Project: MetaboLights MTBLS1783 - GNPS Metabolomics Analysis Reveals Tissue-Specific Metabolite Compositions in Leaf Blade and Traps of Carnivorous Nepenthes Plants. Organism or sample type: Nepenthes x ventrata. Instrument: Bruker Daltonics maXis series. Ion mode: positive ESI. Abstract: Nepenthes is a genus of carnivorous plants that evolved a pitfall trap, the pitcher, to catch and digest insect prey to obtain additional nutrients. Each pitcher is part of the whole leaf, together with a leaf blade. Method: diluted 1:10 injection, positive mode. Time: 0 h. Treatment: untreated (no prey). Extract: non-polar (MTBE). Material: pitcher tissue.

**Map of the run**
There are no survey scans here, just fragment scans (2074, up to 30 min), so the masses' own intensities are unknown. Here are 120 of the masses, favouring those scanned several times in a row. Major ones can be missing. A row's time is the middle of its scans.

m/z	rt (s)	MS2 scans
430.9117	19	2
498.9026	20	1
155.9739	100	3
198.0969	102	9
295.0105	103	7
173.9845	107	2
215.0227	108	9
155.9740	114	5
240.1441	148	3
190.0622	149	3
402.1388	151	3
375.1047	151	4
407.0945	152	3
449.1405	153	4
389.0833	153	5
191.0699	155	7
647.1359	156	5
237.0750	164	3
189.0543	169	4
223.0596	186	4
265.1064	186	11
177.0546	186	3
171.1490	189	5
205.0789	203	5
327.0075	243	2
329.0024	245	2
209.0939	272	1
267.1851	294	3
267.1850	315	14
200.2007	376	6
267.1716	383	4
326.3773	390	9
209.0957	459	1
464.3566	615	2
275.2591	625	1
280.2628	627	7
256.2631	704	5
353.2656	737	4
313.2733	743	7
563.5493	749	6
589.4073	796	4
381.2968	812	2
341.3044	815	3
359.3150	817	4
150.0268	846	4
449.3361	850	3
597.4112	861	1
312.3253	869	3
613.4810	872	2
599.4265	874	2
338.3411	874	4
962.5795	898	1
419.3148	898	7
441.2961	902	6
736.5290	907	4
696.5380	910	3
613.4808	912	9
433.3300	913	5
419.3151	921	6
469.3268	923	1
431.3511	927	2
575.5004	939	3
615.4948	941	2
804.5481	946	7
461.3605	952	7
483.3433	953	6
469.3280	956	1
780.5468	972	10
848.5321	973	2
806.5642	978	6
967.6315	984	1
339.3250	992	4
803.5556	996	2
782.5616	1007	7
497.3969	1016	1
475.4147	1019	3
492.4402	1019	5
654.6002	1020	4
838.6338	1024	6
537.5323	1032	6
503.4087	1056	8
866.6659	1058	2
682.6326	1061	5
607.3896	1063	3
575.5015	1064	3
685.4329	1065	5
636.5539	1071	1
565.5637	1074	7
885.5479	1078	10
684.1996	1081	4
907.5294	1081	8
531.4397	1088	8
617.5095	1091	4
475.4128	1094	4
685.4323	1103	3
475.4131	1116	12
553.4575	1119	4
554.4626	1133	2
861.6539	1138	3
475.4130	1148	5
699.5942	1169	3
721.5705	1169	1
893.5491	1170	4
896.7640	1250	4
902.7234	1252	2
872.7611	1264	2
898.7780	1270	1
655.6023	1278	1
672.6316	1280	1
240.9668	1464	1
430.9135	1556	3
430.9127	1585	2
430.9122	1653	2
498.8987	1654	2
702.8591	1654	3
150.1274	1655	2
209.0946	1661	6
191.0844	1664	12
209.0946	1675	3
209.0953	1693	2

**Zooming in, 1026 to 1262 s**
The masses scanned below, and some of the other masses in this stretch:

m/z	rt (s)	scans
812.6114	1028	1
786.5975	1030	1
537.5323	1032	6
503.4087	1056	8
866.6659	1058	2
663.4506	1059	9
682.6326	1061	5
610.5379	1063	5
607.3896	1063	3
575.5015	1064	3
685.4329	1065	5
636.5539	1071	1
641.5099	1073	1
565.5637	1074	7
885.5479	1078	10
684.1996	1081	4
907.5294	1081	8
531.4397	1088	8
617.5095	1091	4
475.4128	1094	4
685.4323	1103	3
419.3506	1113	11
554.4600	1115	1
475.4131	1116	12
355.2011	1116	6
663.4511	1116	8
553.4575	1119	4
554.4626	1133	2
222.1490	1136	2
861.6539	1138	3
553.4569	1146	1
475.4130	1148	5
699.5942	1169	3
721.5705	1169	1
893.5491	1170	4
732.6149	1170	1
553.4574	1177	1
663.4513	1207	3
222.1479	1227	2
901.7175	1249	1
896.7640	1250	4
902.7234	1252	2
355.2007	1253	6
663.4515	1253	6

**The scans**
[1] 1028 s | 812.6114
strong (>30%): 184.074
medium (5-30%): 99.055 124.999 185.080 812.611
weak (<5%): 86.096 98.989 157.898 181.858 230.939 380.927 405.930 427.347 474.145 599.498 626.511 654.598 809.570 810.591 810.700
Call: [M+H]+ of PC 38:3, C46H86NO8P (rule-based lipid annotation).
Fragment ions: m/z 812.611 C46H87NO8P+ precursor; m/z 185.080 C9H13O4+; m/z 184.074 C5H15NO4P+; m/z 124.999 C2H6O4P+

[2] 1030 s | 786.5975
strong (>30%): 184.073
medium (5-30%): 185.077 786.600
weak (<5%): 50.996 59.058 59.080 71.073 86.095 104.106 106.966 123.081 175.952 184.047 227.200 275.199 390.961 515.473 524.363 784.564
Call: Level 3: PC 36:2 | C44H84NO8P | [M+H]+.
Fragment ions: m/z 786.600 C44H85NO8P+ precursor; m/z 184.073 C5H15NO4P+

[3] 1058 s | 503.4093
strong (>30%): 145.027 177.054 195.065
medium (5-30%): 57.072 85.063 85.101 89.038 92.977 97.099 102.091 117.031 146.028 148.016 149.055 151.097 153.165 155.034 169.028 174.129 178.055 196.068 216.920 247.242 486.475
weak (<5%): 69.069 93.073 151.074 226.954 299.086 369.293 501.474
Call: Composition C32H55O4+; not identified further. Likely class: Cinnamic acids and derivatives.
Fragment ions: m/z 247.242 C18H31+; m/z 195.065 C10H11O4+; m/z 177.054 C10H9O3+; m/z 155.034 C7H7O4+; m/z 151.097 C6H15O4+; m/z 145.027 C9H5O2+; m/z 89.038 C7H5+; m/z 85.101 C6H13+

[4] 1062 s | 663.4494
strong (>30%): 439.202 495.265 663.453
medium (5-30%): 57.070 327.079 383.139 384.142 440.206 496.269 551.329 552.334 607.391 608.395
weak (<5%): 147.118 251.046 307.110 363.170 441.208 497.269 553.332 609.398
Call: C42H63O4P, seen as [M+H]+. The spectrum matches Tris(2,4-di-tert-butylphenyl)phosphate, CC(C)(C)c1ccc(OP(=O)(Oc2ccc(C(C)(C)C)cc2C(C)(C)C)Oc2ccc(C(C)(C)C)cc2C(C)(C)C)c(C(C)(C)C)c1 (MSI level 2). (Organic acids and derivatives / Organic phosphoric acids and derivatives).
Fragment ions: m/z 663.453 C42H64O4P+ precursor; m/z 607.391 C38H56O4P+ (loss of C4H8); m/z 551.329 C34H48O4P+ (loss of C8H16); m/z 495.265 C30H40O4P+ (loss of C12H24); m/z 439.202 C26H32O4P+; m/z 383.139 C22H24O4P+

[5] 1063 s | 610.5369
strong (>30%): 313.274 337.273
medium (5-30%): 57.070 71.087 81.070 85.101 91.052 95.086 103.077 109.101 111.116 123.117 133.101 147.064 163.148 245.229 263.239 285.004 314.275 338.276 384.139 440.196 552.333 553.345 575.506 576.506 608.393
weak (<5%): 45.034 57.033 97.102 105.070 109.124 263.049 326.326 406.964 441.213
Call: Lipid: DG 16:0_18:2 (C37H68O5, [M+NH4]+).
Fragment ions: m/z 337.273 C21H37O3+; m/z 313.274 C19H37O3+; m/z 163.148 C12H19+; m/z 147.064 C6H11O4+; m/z 133.101 C10H13+; m/z 123.117 C9H15+; m/z 111.116 C8H15+; m/z 109.101 C8H13+; m/z 105.070 C8H9+; m/z 95.086 C7H11+; m/z 85.101 C6H13+; m/z 81.070 C6H9+; m/z 57.070 C4H9+; m/z 57.033 C3H5O+; m/z 45.034 C2H5O+

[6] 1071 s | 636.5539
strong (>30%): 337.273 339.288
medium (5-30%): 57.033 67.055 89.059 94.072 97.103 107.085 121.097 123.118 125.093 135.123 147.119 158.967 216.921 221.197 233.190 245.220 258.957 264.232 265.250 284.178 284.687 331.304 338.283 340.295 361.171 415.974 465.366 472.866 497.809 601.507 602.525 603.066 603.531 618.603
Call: Ion C39H74NO5+, likely [M+NH4]+ of C39H70O5; structure open. Likely class: Glycerolipids.
Fragment ions: m/z 602.525 C39H70O4+•; m/z 339.288 C21H39O3+; m/z 338.283 C24H36N+; m/z 337.273 C21H37O3+; m/z 264.232 C17H30NO+; m/z 233.190 C16H25O+; m/z 107.085 C8H11+; m/z 57.033 C3H5O+

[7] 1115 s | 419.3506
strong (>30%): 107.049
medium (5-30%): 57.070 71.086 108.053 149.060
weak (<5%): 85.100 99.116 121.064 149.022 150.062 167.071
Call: Composition C27H47O3+; not identified further. Likely class: Fatty Acyls.
Fragment ions: m/z 149.060 C9H9O2+; m/z 121.064 C8H9O+; m/z 107.049 C7H7O+; m/z 71.086 C5H11+; m/z 57.070 C4H9+

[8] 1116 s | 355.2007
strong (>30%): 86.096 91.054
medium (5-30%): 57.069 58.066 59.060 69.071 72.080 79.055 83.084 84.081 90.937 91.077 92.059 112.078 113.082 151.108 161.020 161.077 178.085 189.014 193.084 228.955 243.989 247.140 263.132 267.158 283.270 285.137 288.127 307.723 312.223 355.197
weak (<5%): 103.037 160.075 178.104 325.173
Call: Composition C21H27N2O3+; not identified further.
Fragment ions: m/z 355.197 C21H27N2O3+ precursor; m/z 285.137 C20H17N2+; m/z 160.075 C10H10NO+ (loss of C11H17NO2); m/z 151.108 C5H15N2O3+; m/z 91.054 C7H7+; m/z 86.096 C5H12N+; m/z 84.081 C5H10N+; m/z 59.060 C2H7N2+

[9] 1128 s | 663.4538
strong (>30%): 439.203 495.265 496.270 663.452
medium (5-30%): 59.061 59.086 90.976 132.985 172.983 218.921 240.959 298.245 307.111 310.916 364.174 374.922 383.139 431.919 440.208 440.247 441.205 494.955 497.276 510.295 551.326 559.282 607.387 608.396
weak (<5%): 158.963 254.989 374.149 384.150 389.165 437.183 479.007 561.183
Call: Ion C42H64O4P+, likely [M+H]+ of C42H63O4P; structure open.
Fragment ions: m/z 663.452 C42H64O4P+ precursor; m/z 608.396 C38H57O4P+•; m/z 607.387 C38H56O4P+ (loss of C4H8); m/z 551.326 C34H48O4P+ (loss of C8H16); m/z 495.265 C30H40O4P+ (loss of C12H24); m/z 439.203 C26H32O4P+; m/z 383.139 C22H24O4P+; m/z 307.111 C23H15O+; m/z 59.086 C4H11+
Structure candidates for C42H63O4P [M+H]+, most likely first: 0.42 Tris(2,4-di-tert-butylphenyl)phosphate, CC(C)(C)c1ccc(OP(=O)(Oc2ccc(C(C)(C)C)cc2C(C)(C)C)Oc2ccc(C(C)(C)C)cc2C(C)(C)C)c(C(C)(C)C)c1; 0.08 tris(2,6-ditert-butylphenyl) phosphate, CC(C)(C)c1cccc(C(C)(C)C)c1OP(=O)(Oc1c(C(C)(C)C)cccc1C(C)(C)C)Oc1c(C(C)(C)C)cccc1C(C)(C)C; 0.04 tris(2,5-ditert-butylphenyl) phosphate, CC(C)(C)c1ccc(C(C)(C)C)c(OP(=O)(Oc2cc(C(C)(C)C)ccc2C(C)(C)C)Oc2cc(C(C)(C)C)ccc2C(C)(C)C)c1; 0.46 something else

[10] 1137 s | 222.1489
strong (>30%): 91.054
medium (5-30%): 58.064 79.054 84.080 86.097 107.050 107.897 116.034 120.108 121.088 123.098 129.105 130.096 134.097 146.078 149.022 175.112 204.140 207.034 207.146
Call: Composition C13H20NO2+; not identified further.
Fragment ions: m/z 175.112 C12H15O+ (loss of CH5NO); m/z 121.088 C8H11N+•; m/z 91.054 C7H7+ (loss of C6H13NO2); m/z 84.080 C5H10N+ (loss of C8H10O2); m/z 79.054 C6H7+ (loss of C7H13NO2)

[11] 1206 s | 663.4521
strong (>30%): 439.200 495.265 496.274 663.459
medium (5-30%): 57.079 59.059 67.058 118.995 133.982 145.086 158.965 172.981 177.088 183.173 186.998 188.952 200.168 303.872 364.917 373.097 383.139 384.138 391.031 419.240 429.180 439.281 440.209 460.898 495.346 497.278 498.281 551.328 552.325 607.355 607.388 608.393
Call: [M+H]+ of C42H63O4P. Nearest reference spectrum Tris(2,4-di-tert-butylphenyl)phosphate, c1(OP(=O)(Oc2ccc(C(C)(C)C)cc2C(C)(C)C)Oc2ccc(C(C)(C)C)cc2C(C)(C)C)ccc(C(C)(C)C)cc1C(C)(C)C; the fit is partial, so an isomer is as likely. Belongs to Organic acids and derivatives > Organic phosphoric acids and derivatives.
Fragment ions: m/z 663.459 C42H64O4P+ precursor; m/z 607.388 C38H56O4P+ (loss of C4H8); m/z 551.328 C34H48O4P+ (loss of C8H16); m/z 496.274 C30H41O4P+•; m/z 495.265 C30H40O4P+ (loss of C12H24); m/z 440.209 C26H33O4P+•; m/z 439.200 C26H32O4P+; m/z 383.139 C22H24O4P+

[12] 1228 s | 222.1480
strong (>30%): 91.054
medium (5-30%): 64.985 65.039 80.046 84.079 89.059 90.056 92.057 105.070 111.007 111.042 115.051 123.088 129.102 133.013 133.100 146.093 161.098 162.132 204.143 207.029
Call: Composition C13H20NO2+; not identified further.
Fragment ions: m/z 105.070 C8H9+ (loss of C5H11NO2); m/z 91.054 C7H7+ (loss of C6H13NO2); m/z 65.039 C5H5+ (loss of C8H15NO2)

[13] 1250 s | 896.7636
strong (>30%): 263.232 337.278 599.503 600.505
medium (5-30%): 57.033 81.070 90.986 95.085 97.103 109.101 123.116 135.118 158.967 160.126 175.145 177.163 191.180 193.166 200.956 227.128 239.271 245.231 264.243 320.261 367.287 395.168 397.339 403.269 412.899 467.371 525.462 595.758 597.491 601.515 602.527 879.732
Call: Lipid: TG 54:6 (C57H98O6, [M+NH4]+).
Fragment ions: m/z 602.527 C39H70O4+•; m/z 601.515 C39H69O4+; m/z 599.503 C39H67O4+; m/z 467.371 C28H51O5+; m/z 227.128 C12H19O4+; m/z 177.163 C13H21+; m/z 109.101 C8H13+; m/z 95.085 C7H11+; m/z 81.070 C6H9+; m/z 57.033 C3H5O+

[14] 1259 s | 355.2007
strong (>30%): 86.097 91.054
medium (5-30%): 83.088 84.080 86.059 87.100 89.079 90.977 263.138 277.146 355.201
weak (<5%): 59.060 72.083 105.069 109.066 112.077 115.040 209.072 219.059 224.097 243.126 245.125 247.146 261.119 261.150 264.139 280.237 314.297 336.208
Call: Ion formula probably C21H27N2O3+. This scan alone may not settle the call.
Fragment ions: m/z 355.201 C21H27N2O3+ precursor; m/z 263.138 C14H19N2O3+ (loss of C7H8); m/z 91.054 C7H7+; m/z 86.097 C5H12N+; m/z 86.059 C4H8NO+; m/z 84.080 C5H10N+

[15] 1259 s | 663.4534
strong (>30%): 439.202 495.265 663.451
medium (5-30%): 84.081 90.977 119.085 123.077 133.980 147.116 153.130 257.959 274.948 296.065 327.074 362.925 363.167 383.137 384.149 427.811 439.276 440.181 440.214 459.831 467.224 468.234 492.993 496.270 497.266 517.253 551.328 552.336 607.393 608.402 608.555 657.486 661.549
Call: Losses from the precursor: C4H8 to 607.393. Fragments with one fitting formula: 147.116 C11H15+, 119.085 C9H11+, 84.081 C5H10N+.

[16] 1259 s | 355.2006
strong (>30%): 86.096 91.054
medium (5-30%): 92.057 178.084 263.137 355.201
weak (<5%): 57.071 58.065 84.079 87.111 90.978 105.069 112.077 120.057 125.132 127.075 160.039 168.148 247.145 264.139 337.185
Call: Ion formula probably C21H27N2O3+. This scan alone may not settle the call.
Fragment ions: m/z 355.201 C21H27N2O3+ precursor; m/z 91.054 C7H7+; m/z 86.096 C5H12N+

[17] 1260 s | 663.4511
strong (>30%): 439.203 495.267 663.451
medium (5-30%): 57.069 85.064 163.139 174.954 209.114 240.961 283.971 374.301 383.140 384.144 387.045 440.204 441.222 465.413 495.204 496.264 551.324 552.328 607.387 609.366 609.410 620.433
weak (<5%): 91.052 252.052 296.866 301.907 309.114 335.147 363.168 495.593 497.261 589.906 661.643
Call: Ion C42H64O4P+, likely [M+H]+ of C42H63O4P; structure open. Likely class: Organic phosphoric acids and derivatives.
Fragment ions: m/z 663.451 C42H64O4P+ precursor; m/z 607.387 C38H56O4P+ (loss of C4H8); m/z 551.324 C34H48O4P+ (loss of C8H16); m/z 495.267 C30H40O4P+ (loss of C12H24); m/z 439.203 C26H32O4P+; m/z 383.140 C22H24O4P+; m/z 85.064 C5H9O+; m/z 57.069 C4H9+
Structure candidates for C42H63O4P [M+H]+, most likely first: 0.14 Tris(2,4-di-tert-butylphenyl)phosphate, CC(C)(C)c1ccc(OP(=O)(Oc2ccc(C(C)(C)C)cc2C(C)(C)C)Oc2ccc(C(C)(C)C)cc2C(C)(C)C)c(C(C)(C)C)c1; 0.08 tris(2,3-ditert-butylphenyl) phosphate, CC(C)(C)c1cccc(OP(=O)(Oc2cccc(C(C)(C)C)c2C(C)(C)C)Oc2cccc(C(C)(C)C)c2C(C)(C)C)c1C(C)(C)C; 0.05 CC(C)(C)c1cc(OP(=O)(Oc2ccc(C(C)(C)C)cc2C(C)(C)C)Oc2ccc(C(C)(C)C)cc2C(C)(C)C)cc(C(C)(C)C)c1; 0.04 tris(2,6-ditert-butylphenyl) phosphate, CC(C)(C)c1cccc(C(C)(C)C)c1OP(=O)(Oc1c(C(C)(C)C)cccc1C(C)(C)C)Oc1c(C(C)(C)C)cccc1C(C)(C)C; 0.69 something else

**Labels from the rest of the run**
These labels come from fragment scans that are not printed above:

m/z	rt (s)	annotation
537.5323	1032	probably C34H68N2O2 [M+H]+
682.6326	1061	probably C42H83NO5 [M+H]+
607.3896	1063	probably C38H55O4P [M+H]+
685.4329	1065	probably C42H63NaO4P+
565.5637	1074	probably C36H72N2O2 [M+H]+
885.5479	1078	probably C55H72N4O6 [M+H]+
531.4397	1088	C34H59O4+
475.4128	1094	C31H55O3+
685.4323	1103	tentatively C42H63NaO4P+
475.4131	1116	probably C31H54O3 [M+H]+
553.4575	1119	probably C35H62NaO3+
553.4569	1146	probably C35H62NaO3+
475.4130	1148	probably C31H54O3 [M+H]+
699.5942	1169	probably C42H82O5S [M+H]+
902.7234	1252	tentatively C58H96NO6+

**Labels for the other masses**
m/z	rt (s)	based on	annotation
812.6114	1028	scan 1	PC 38:3, C46H86NO8P [M+H]+
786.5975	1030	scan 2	PC 36:2, C44H84NO8P [M+H]+
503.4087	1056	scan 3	C32H55O4+
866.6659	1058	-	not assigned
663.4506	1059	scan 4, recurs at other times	putatively Tris(2,4-di-tert-butylphenyl)phosphate, C42H63O4P [M+H]+, usually a lab contaminant (perhaps background, or a peak's tail)
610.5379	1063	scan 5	DG 16:0_18:2, C37H68O5 [M+NH4]+
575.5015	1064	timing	probably [M+H-H2O]+ of the molecule that gives 610.5379 (DG 16:0_18:2)
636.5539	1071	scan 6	probably C39H70O5 [M+NH4]+
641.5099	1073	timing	probably [M+Na]+ of the molecule that gives 636.5539 (C39H70O5)
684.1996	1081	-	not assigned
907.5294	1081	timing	probably [M+Na]+ of the molecule that gives 885.5479 (C55H72N4O6)
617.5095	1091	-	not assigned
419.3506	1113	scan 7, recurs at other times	C27H47O3+ (perhaps background, or a peak's tail)
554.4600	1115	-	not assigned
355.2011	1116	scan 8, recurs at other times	C21H27N2O3+ (perhaps background, or a peak's tail)
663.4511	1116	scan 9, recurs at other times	probably C42H63O4P [M+H]+ (perhaps background, or a peak's tail)
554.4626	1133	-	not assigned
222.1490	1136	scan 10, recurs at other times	C13H20NO2+ (perhaps background, or a peak's tail)
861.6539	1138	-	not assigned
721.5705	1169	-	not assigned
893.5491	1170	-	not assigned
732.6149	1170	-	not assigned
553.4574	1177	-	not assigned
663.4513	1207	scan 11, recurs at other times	tentatively Tris(2,4-di-tert-butylphenyl)phosphate or an isomer, C42H63O4P [M+H]+, usually a lab contaminant (perhaps background, or a peak's tail)
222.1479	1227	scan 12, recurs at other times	C13H20NO2+ (perhaps background, or a peak's tail)
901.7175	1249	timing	probably [M+Na]+ of the molecule that gives 896.7640 (TG 54:6)
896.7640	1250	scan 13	TG 54:6, C57H98O6 [M+NH4]+
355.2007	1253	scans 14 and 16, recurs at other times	tentatively C21H27N2O3+ (perhaps background, or a peak's tail)
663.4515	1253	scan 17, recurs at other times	probably C42H63O4P [M+H]+ (perhaps background, or a peak's tail)

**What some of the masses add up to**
- At 1063 s, 2 masses probably come from one molecule, DG 16:0_18:2 (C37H68O5): 610.5379 [M+NH4]+ and 575.5015 [M+H-H2O]+.
- At 1071 s, 2 masses probably come from one molecule, C39H70O5: 636.5539 [M+NH4]+ and 641.5099 [M+Na]+.
- At 1078 s, 2 masses probably come from one molecule, C55H72N4O6: 885.5479 [M+H]+ and 907.5294 [M+Na]+.
- At 1250 s, 2 masses probably come from one molecule, TG 54:6 (C57H98O6): 896.7640 [M+NH4]+ and 901.7175 [M+Na]+.